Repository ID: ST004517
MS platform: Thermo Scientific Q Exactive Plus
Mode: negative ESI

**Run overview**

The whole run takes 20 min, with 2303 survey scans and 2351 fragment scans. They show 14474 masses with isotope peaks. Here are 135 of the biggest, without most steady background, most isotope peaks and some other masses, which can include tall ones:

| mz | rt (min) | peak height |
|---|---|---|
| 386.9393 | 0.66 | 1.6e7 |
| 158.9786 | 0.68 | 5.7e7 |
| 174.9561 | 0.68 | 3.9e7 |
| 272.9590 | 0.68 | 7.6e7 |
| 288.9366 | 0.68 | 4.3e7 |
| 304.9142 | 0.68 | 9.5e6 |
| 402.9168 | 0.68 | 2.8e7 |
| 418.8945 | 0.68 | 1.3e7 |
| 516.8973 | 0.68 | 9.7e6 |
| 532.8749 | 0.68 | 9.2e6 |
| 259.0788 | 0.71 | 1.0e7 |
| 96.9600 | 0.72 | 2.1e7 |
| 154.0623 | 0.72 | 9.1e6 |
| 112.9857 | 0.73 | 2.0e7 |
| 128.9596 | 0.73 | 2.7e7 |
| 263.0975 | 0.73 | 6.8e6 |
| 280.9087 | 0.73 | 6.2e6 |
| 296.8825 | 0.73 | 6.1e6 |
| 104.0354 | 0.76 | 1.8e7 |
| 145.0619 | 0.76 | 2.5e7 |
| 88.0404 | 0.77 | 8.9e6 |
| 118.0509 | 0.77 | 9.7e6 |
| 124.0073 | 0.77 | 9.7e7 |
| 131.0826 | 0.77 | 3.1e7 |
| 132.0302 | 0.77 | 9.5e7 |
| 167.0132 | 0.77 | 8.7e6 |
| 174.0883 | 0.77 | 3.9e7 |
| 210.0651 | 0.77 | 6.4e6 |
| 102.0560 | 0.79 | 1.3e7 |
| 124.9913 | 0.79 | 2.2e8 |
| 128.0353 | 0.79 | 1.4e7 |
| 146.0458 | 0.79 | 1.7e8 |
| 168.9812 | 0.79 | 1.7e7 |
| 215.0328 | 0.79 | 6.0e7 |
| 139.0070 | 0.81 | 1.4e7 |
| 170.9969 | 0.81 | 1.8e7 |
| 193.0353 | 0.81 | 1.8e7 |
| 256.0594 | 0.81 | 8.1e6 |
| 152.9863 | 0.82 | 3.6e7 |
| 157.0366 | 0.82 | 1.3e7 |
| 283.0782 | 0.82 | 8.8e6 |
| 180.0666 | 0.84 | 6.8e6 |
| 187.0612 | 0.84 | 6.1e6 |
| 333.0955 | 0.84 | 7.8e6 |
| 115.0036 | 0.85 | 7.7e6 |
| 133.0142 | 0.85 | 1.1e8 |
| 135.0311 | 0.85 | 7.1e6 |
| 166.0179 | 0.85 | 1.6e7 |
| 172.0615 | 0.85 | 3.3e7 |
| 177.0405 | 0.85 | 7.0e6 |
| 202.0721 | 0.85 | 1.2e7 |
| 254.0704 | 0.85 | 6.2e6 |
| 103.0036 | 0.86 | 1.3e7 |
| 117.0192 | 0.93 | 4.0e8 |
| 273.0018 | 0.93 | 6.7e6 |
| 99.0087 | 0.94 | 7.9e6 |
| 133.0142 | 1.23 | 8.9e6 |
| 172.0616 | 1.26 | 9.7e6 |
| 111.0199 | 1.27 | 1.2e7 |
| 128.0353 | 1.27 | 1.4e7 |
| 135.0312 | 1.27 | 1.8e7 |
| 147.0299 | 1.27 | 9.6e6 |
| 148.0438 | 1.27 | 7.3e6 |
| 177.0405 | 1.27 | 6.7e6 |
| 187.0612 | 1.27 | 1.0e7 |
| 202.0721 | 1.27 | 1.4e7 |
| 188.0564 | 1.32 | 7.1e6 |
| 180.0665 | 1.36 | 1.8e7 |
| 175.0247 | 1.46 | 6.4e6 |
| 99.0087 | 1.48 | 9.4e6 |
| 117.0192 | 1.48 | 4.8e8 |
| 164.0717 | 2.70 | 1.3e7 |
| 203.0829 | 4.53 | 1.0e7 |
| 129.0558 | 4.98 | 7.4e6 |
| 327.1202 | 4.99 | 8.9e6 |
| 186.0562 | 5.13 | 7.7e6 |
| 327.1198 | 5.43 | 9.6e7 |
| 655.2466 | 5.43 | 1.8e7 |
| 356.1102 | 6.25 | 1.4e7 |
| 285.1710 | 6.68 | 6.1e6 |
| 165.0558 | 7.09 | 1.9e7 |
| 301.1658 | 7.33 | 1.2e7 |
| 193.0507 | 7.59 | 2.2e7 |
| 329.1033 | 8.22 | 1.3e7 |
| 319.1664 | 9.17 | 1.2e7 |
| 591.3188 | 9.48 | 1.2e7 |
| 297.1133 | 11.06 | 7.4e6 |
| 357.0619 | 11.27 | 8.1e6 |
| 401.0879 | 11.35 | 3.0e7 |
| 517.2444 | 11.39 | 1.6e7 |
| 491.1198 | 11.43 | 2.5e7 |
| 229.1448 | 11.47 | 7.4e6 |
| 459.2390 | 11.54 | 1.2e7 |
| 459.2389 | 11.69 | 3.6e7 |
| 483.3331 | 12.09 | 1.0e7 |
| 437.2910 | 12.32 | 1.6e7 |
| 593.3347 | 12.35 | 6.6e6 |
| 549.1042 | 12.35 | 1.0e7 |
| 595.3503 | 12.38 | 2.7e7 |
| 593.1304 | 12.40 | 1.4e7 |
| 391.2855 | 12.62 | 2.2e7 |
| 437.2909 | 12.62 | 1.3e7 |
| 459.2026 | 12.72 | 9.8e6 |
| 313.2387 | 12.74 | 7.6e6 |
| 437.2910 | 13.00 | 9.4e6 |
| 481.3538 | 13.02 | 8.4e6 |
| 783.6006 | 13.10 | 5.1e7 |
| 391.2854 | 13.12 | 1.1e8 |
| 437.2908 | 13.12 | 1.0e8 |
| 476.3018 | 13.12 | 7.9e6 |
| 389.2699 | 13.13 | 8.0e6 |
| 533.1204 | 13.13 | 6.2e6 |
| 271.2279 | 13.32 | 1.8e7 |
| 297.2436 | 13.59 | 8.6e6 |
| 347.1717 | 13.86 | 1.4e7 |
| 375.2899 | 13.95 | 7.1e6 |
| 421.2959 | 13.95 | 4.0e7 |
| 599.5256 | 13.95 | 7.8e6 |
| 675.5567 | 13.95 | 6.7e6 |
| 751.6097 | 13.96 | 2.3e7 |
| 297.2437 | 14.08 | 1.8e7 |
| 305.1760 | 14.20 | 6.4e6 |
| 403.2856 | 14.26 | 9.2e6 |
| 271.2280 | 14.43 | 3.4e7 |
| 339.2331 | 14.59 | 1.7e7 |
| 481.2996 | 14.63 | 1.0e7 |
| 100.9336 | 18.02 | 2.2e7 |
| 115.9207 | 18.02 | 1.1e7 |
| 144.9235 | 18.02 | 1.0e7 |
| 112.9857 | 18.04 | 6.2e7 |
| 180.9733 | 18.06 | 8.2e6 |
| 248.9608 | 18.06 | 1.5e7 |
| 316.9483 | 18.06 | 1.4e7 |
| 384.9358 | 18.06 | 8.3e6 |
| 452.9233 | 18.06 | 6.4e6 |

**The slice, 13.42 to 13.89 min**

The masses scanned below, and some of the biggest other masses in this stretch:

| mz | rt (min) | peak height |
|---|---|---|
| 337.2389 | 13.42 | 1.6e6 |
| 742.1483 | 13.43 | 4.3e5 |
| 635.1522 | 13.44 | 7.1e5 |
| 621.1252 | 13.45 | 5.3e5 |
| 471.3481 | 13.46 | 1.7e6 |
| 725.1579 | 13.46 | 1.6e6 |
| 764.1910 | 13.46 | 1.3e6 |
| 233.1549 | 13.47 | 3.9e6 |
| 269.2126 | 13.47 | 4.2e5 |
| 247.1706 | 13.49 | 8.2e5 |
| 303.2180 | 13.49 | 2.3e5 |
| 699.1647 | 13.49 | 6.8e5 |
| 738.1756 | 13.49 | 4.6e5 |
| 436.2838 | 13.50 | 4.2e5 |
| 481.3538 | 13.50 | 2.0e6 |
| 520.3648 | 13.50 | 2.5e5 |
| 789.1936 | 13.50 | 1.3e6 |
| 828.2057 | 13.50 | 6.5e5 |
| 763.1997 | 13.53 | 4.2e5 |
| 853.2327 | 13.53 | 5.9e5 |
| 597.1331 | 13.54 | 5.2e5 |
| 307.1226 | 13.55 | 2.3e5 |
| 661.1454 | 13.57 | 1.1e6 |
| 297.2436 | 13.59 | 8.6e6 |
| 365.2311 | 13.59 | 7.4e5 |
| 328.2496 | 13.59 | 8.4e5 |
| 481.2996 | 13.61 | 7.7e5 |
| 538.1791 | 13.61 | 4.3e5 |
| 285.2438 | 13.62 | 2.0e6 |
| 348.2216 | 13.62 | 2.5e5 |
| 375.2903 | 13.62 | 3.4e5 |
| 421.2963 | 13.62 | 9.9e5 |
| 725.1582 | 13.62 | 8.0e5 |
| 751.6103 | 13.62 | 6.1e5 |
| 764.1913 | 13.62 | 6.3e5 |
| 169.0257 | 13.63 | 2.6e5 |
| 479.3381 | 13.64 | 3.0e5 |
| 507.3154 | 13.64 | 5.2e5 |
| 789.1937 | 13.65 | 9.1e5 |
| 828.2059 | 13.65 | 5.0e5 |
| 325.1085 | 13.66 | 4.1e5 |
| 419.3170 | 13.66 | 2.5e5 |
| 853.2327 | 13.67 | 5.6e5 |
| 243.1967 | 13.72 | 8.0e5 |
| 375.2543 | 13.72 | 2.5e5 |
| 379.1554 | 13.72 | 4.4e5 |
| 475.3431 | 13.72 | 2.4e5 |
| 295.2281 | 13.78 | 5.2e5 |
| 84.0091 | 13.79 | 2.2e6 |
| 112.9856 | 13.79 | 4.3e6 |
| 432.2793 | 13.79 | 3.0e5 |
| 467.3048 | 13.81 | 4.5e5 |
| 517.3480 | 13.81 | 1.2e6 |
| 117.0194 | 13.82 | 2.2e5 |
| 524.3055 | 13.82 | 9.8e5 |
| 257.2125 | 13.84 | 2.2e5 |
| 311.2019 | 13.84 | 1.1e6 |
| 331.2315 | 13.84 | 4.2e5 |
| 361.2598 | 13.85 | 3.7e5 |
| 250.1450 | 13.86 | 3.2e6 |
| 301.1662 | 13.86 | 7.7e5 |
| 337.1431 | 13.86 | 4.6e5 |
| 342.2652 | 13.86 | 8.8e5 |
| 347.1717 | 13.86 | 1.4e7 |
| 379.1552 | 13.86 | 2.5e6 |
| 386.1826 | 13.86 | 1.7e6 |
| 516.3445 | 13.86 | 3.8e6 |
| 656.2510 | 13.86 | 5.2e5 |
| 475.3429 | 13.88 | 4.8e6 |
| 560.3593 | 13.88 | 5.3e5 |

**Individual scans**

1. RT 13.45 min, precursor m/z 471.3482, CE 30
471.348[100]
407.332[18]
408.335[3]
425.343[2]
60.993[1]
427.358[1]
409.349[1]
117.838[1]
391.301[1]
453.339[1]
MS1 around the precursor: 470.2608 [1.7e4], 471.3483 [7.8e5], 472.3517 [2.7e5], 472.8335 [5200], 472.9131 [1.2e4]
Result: Ion formula C30H47O4-; adduct and structure open.
Peaks:
  60.993 CHO3-
  391.301 C28H39O-
  407.332 C29H43O- loss of CH2O2 + H2O
  425.343 C29H45O2- loss of CH2O2
  427.358 C29H47O2- loss of CO2
  471.348 C30H47O4- (precursor)

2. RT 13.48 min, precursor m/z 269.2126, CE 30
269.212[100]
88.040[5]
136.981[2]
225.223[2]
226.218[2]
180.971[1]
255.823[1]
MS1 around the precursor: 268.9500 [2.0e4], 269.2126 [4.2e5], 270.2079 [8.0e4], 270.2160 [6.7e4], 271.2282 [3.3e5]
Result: C16H29O3-; most likely C16H30O3 as [M-H]-. No structure assigned.

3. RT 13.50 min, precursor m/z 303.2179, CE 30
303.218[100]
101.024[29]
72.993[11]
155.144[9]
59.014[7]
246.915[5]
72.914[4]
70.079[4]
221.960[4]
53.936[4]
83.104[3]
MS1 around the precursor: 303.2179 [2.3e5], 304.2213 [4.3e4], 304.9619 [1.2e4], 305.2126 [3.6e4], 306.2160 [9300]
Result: C16H31O5-; most likely C16H32O5 as [M-H]-. No structure assigned.
Chance of each structure for C16H32O5 [M-H]-:
  2-[2-(2-decoxyethoxy)ethoxy]acetic acid, CCCCCCCCCCOCCOCCOCC(=O)O (in silico) 19%
  2-(1-decoxy-3-methoxypropan-2-yl)oxyacetic acid, CCCCCCCCCCOCC(COC)OCC(=O)O 3%
  CCCCCC(CCC)COCCOCCOCC(=O)O (in silico) 3%
  not listed 75%
Peaks:
  59.014 C2H3O2-
  72.993 C2HO3-
  101.024 C4H5O3-
  155.144 C10H19O- loss of C6H12O4
  303.218 C16H31O5- (precursor)

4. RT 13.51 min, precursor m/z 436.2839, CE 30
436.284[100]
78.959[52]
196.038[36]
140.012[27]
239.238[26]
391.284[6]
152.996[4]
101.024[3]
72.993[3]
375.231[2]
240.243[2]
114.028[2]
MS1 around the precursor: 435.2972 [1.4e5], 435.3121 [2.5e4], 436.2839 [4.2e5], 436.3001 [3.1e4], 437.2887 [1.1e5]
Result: Ion formula C21H43NO6P-; adduct and structure open.
Peaks:
  72.993 C2HO3-
  78.959 O3P-
  101.024 C4H5O3-
  140.012 C2H7NO4P-
  152.996 C3H6O5P-
  196.038 C5H11NO5P-
  239.238 C16H31O- loss of C5H12NO5P
  375.231 C19H36O5P- loss of C2H7NO
  436.284 C21H43NO6P- (precursor)

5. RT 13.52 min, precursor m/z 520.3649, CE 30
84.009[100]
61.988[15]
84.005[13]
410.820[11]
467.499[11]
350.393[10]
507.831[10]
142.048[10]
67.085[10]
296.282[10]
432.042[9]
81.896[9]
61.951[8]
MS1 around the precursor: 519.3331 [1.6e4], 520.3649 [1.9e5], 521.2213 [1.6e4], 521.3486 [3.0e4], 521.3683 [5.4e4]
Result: Tentative formulas, best first: C30H50NO6-, score 0.53.

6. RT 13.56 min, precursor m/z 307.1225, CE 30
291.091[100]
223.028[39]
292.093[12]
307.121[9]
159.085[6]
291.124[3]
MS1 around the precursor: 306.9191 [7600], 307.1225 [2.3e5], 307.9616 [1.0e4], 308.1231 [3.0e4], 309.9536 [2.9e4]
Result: Best formula C13H24O6S as [M-H]-; not identified further.
Peaks:
  159.085 C8H15OS- loss of C5H8O5
  223.028 C7H11O6S- loss of C6H12
  291.091 C12H19O6S- loss of CH4
  307.121 C13H23O6S- (precursor)

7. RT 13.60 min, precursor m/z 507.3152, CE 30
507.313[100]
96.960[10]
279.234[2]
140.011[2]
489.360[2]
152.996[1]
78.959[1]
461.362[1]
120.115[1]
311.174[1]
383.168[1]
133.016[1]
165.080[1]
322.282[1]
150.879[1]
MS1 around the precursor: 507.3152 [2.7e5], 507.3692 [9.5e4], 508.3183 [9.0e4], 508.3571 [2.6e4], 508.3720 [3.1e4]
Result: C29H47O5S-; most likely C29H48O5S as [M-H]-. No structure assigned. This scan alone may not settle the call.
Peaks:
  96.960 HO4S-
  140.011 C6H4O4-•
  507.313 C29H47O5S- (precursor)

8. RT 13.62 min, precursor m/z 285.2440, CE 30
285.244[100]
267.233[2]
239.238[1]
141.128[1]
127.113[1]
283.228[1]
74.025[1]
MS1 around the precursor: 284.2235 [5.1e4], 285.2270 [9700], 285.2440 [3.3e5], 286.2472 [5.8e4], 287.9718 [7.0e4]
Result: Ion formula C17H33O3-; adduct and structure open. Class: Fatty Acyls.
Peaks:
  127.113 C8H15O- loss of C9H18O2
  141.128 C9H17O- loss of C8H16O2
  239.238 C16H31O- loss of CH2O2
  267.233 C17H31O2- loss of H2O
  285.244 C17H33O3- (precursor)

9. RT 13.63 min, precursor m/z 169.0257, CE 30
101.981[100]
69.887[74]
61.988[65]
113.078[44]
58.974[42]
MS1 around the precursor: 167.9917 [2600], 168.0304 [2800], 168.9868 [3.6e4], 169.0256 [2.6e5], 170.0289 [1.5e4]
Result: Best ion formula, uncertain: C6H5N2O4-. Much of the strong signal is not assigned to this ion.

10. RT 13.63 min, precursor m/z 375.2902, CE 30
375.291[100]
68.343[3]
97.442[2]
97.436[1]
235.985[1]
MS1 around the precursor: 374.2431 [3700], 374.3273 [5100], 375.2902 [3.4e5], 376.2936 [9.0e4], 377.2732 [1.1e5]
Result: Best ion formula, uncertain: C24H39O3-. Another ion of the same compound would help confirm this.

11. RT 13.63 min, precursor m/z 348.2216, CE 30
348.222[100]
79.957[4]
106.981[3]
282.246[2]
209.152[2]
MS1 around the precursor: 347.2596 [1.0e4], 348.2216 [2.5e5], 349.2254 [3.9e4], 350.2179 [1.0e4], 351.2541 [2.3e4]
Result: C17H34NO4S-; most likely C17H35NO4S as [M-H]-. No structure assigned.
Chance of each structure for C17H35NO4S [M-H]-:
  2-(pentadecanoylamino)ethanesulfonic acid, CCCCCCCCCCCCCCC(=O)NCCS(=O)(=O)O (in silico) 10%
  2-[methyl(tetradecanoyl)amino]ethanesulfonic acid, CCCCCCCCCCCCCC(=O)N(C)CCS(=O)(=O)O 6%
  2-(2-oxopentadecylamino)ethanesulfonic acid, CCCCCCCCCCCCCC(=O)CNCCS(=O)(=O)O 4%
  not listed 80%
Peaks:
  106.981 C2H3O3S-
  348.222 C17H34NO4S- (precursor)

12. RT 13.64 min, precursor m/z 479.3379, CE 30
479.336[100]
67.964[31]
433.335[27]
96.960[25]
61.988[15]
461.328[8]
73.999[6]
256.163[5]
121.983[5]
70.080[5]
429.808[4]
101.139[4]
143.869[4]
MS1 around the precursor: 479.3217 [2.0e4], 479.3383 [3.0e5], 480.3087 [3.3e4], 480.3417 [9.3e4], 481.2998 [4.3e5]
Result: Best ion formula, uncertain: C28H47O6-.

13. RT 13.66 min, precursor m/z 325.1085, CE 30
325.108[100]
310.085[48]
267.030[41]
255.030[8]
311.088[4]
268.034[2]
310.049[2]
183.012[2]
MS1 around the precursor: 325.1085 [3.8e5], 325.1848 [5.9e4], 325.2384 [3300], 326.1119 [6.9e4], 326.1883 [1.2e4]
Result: C19H17O5-; most likely C19H18O5 as [M-H]-. No structure assigned.
Peaks:
  310.085 C18H14O5-•
  325.108 C19H17O5- (precursor)

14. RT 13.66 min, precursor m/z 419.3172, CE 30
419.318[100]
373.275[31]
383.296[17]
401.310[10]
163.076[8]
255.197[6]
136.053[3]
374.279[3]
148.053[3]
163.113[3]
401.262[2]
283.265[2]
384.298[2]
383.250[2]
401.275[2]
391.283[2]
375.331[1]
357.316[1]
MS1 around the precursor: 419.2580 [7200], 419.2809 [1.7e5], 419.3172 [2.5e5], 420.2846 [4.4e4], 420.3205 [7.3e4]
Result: Ion formula C26H43O4-; adduct and structure open.
Chance of each structure for C26H44O4 [M-H]-:
  Obeticholic acid, CCC1C(O)C2C3CCC(C(C)CCC(=O)O)C3(C)CCC2C2(C)CCC(O)CC12 39%
  CC(CC(C)C1CCC2C3C(O)C(C)C4CC(O)CCC4(C)C3CCC12C)C(=O)O 8%
  CCC1(O)CC2CC(O)CCC2(C)C2CCC3(C)C(C(C)CCC(=O)O)CCC3C21 6%
  CCOC(=O)CCC(C)C1CCC2C3CCC4CC(O)CCC4(C)C3CC(O)C12C 3%
  not listed 44%
Peaks:
  136.053 C8H8O2-•
  148.053 C9H8O2-•
  163.076 C10H11O2-
  163.113 C11H15O-
  255.197 C15H27O3- loss of C11H16O
  357.316 C25H41O- loss of CH2O3
  373.275 C24H37O3- loss of C2H6O
  383.296 C26H39O2- loss of 2 H2O
  419.318 C26H43O4- (precursor)

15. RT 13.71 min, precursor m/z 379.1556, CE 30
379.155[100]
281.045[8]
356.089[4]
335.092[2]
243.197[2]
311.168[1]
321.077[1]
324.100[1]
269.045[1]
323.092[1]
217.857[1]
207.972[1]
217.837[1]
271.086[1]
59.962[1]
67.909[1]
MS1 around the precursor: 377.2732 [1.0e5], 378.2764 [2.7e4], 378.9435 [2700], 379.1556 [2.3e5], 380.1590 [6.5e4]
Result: C23H23O5-; most likely C23H24O5 as [M-H]-. No structure assigned.
Chance of each structure for C23H24O5 [M-H]-:
  1,3,8-trihydroxy-2,4-bis(3-methylbut-2-enyl)xanthen-9-one, CC(C)=CCc1c(O)c(CC=C(C)C)c2oc3cccc(O)c3c(=O)c2c1O 17%
  8-Desoxygartanin, CC(C)=CCc1c(O)c(CC=C(C)C)c2oc3c(O)cccc3c(=O)c2c1O 15%
  CC(C)=CCc1ccc2c(=O)c3c(O)cc(CC=C(C)C)c(O)c3oc2c1O 4%
  not listed 64%
Peaks:
  269.045 C15H9O5- loss of C8H14
  281.045 C16H9O5- loss of C7H14
  321.077 C19H13O5- loss of C4H10
  323.092 C19H15O5- loss of C4H8
  324.100 C19H16O5-•
  335.092 C20H15O5- loss of C3H8
  379.155 C23H23O5- (precursor)

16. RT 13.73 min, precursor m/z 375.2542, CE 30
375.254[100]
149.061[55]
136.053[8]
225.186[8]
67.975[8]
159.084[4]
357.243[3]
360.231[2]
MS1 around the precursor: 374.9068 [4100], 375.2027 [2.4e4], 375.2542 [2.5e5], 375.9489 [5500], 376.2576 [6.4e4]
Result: C23H35O4-; most likely C23H36O4 as [M-H]-. No structure assigned.
Chance of each structure for C23H36O4 [M-H]-:
  9'-Carboxy-gamma-chromanol, Cc1c(O)cc2c(c1C)OC(C)(CCCC(C)CCCC(C)C(=O)O)CC2 35%
  not listed 65%
Peaks:
  136.053 C8H8O2-•
  149.061 C9H9O2-
  225.186 C14H25O2- loss of C9H10O2
  357.243 C23H33O3- loss of H2O
  375.254 C23H35O4- (precursor)

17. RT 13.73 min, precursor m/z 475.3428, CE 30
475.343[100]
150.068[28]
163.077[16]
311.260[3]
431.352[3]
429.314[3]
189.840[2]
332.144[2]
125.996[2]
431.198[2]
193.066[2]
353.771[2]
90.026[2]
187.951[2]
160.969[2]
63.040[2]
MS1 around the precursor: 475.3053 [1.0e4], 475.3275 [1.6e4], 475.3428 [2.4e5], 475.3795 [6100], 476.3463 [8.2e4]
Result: Best ion formula, uncertain: C29H47O5-.
Peaks:
  150.068 C9H10O2-•
  163.077 C10H11O2-
  193.066 C14H9O-
  431.352 C28H47O3- loss of CO2
  475.343 C29H47O5- (precursor)

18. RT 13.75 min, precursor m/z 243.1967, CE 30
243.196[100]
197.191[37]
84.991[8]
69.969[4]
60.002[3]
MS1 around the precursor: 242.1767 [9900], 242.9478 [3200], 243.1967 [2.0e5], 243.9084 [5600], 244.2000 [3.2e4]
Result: Ion formula C14H27O3-; adduct and structure open.
Peaks:
  197.191 C13H25O- loss of CH2O2
  243.196 C14H27O3- (precursor)

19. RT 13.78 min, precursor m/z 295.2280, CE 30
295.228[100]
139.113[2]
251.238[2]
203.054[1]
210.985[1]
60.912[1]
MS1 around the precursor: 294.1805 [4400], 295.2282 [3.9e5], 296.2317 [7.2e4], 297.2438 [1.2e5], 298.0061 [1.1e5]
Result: C18H31O3-; most likely C18H32O3 as [M-H]-. No structure assigned.
Peaks:
  139.113 C9H15O- loss of C9H16O2
  251.238 C17H31O- loss of CO2
  295.228 C18H31O3- (precursor)

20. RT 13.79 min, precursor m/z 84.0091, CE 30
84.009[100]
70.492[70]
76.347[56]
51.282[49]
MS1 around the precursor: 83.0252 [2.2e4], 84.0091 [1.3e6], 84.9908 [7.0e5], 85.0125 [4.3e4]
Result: Best ion formula, uncertain: C3H2NO2-. May be an in-source fragment. Much of the strong signal is not assigned to this ion.

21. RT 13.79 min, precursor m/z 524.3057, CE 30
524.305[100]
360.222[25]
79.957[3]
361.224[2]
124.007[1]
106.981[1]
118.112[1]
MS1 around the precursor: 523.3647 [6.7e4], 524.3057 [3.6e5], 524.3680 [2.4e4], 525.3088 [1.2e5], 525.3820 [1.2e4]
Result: C28H46NO6S-; most likely C28H47NO6S as [M-H]-. No structure assigned.
Peaks:
  106.981 C2H3O3S-
  124.007 C2H6NO3S-
  360.222 C18H34NO4S- loss of C10H12O2
  524.305 C28H46NO6S- (precursor)

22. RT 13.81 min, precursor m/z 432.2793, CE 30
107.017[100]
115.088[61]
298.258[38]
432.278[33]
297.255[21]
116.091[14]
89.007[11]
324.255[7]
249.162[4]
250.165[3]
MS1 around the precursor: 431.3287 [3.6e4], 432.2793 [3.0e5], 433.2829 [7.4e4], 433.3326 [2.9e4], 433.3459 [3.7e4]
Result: Best ion formula, uncertain: C22H42NO5S-.

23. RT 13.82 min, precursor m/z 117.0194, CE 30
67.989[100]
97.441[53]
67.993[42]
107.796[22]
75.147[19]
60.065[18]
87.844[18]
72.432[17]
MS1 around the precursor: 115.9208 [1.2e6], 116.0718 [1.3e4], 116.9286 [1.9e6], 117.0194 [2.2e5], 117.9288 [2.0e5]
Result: Ion formula C4H5O4-; adduct and structure open. Much of the strong signal is not assigned to this ion. The spectrum may be mixed.

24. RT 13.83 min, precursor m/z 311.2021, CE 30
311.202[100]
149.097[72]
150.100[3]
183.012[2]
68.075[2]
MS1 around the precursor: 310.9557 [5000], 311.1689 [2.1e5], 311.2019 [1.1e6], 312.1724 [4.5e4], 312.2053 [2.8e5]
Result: C21H27O2-; most likely C21H28O2 as [M-H]-. No structure assigned. Class: Benzene and substituted derivatives.
Chance of each structure for C21H28O2 [M-H]-:
  4-tert-butyl-2-[(5-tert-butyl-2-hydroxyphenyl)methyl]phenol, CC(C)(C)c1ccc(O)c(Cc2cc(C(C)(C)C)ccc2O)c1 13%
  Cc1ccc(C(C)C)c(O)c1Cc1c(C)ccc(C(C)C)c1O 9%
  2-tert-butyl-6-[(3-tert-butyl-2-hydroxyphenyl)methyl]phenol, CC(C)(C)c1cccc(Cc2cccc(C(C)(C)C)c2O)c1O 5%
  4-butan-2-yl-2-[(5-butan-2-yl-2-hydroxyphenyl)methyl]phenol, CCC(C)c1ccc(O)c(Cc2cc(C(C)CC)ccc2O)c1 4%
  Cc1cc(Cc2cc(C)c(C(C)C)cc2O)c(O)cc1C(C)C 3%
  not listed 66%
Peaks:
  149.097 C10H13O- loss of C11H14O
  311.202 C21H27O2- (precursor)

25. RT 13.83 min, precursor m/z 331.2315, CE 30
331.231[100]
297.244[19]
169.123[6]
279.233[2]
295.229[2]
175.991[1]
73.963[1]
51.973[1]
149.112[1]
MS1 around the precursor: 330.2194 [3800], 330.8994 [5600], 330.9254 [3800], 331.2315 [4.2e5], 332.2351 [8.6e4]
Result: C18H35O3S-; most likely C18H36O3S as [M-H]-. No structure assigned.
Peaks:
  169.123 C10H17O2- loss of C8H18OS
  279.233 C18H31O2-
  297.244 C18H33O3- loss of H2S
  331.231 C18H35O3S- (precursor)

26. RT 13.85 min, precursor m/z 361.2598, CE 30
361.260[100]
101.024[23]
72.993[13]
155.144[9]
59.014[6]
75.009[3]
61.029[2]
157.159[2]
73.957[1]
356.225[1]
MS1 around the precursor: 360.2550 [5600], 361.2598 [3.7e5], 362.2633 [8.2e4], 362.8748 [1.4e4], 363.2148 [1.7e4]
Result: C19H37O6-; most likely C19H38O6 as [M-H]-. No structure assigned.
Chance of each structure for C19H38O6 [M-H]-:
  2-[2-[2-(2-undecoxyethoxy)ethoxy]ethoxy]acetic acid, CCCCCCCCCCCOCCOCCOCCOCC(=O)O 15%
  CCCCCCCCCCOCCCOCCOCCOCC(=O)O (in silico) 14%
  not listed 71%
Peaks:
  59.014 C2H3O2-
  61.029 C2H5O2-
  72.993 C2HO3-
  75.009 C2H3O3-
  101.024 C4H5O3-
  155.144 C10H19O-
  157.159 C10H21O-
  361.260 C19H37O6- (precursor)

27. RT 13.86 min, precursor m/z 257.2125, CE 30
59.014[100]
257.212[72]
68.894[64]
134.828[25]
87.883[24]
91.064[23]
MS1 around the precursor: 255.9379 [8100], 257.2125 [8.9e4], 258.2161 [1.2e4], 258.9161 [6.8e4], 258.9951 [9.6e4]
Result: Ion formula C15H29O3-; adduct and structure open.

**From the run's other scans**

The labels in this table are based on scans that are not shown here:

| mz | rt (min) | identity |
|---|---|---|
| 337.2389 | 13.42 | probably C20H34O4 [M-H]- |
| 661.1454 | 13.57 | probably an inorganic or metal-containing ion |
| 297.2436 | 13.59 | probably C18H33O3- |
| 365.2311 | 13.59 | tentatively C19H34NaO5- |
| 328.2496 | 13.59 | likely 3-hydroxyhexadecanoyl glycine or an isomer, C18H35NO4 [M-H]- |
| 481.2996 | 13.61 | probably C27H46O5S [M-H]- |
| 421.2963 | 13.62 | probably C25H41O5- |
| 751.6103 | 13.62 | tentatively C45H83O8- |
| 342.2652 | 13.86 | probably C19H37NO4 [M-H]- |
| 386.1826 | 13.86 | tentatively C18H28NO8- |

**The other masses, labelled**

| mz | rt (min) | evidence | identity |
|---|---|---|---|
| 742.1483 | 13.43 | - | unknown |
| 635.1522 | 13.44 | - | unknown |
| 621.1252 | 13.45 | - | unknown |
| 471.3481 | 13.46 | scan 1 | C30H47O4- |
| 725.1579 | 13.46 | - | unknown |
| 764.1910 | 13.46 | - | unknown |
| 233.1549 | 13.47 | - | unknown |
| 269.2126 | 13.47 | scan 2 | probably C16H30O3 [M-H]- |
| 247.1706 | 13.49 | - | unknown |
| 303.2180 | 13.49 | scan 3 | probably C16H32O5 [M-H]- |
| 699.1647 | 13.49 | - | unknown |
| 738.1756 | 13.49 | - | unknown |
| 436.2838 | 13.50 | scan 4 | C21H43NO6P- |
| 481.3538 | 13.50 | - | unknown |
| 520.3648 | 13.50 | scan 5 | unknown |
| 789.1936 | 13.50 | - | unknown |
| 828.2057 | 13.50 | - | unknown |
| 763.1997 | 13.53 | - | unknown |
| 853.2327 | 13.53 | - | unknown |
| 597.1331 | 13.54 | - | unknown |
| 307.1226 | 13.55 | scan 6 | probably C13H24O6S [M-H]- |
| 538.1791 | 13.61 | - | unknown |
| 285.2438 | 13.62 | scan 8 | C17H33O3- |
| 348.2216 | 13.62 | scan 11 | probably C17H35NO4S [M-H]- |
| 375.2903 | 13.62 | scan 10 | tentatively C24H39O3- |
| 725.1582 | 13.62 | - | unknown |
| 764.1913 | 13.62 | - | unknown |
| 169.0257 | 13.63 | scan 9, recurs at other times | tentatively C6H5N2O4- (the spectrum may be mixed) (perhaps background, or a peak's tail) |
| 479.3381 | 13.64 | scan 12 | tentatively C28H47O6- |
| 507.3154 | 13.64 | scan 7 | probably C29H48O5S [M-H]- |
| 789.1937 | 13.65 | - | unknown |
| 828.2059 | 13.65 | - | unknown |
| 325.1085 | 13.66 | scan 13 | probably C19H18O5 [M-H]- |
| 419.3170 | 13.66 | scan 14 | C26H43O4- |
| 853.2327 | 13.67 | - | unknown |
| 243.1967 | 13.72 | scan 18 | C14H27O3- |
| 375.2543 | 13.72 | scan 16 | probably C23H36O4 [M-H]- |
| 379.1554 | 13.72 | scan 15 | probably C23H24O5 [M-H]- |
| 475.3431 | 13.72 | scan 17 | tentatively C29H47O5- |
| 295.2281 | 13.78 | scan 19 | probably C18H32O3 [M-H]- |
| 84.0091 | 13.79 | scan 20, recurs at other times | tentatively C3H2NO2- (the spectrum may be mixed) (perhaps background, or a peak's tail) |
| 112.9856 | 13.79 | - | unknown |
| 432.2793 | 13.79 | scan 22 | tentatively C22H42NO5S- |
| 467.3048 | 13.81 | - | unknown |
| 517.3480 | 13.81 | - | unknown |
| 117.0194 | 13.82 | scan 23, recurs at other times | probably C4H5O4- (the spectrum may be mixed) (perhaps background, or a peak's tail) |
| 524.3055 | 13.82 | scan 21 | probably C28H47NO6S [M-H]- |
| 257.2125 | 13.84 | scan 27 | probably C15H29O3- |
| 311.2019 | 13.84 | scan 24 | probably C21H28O2 [M-H]- |
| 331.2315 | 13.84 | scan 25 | probably C18H36O3S [M-H]- |
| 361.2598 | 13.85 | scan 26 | probably C19H38O6 [M-H]- |
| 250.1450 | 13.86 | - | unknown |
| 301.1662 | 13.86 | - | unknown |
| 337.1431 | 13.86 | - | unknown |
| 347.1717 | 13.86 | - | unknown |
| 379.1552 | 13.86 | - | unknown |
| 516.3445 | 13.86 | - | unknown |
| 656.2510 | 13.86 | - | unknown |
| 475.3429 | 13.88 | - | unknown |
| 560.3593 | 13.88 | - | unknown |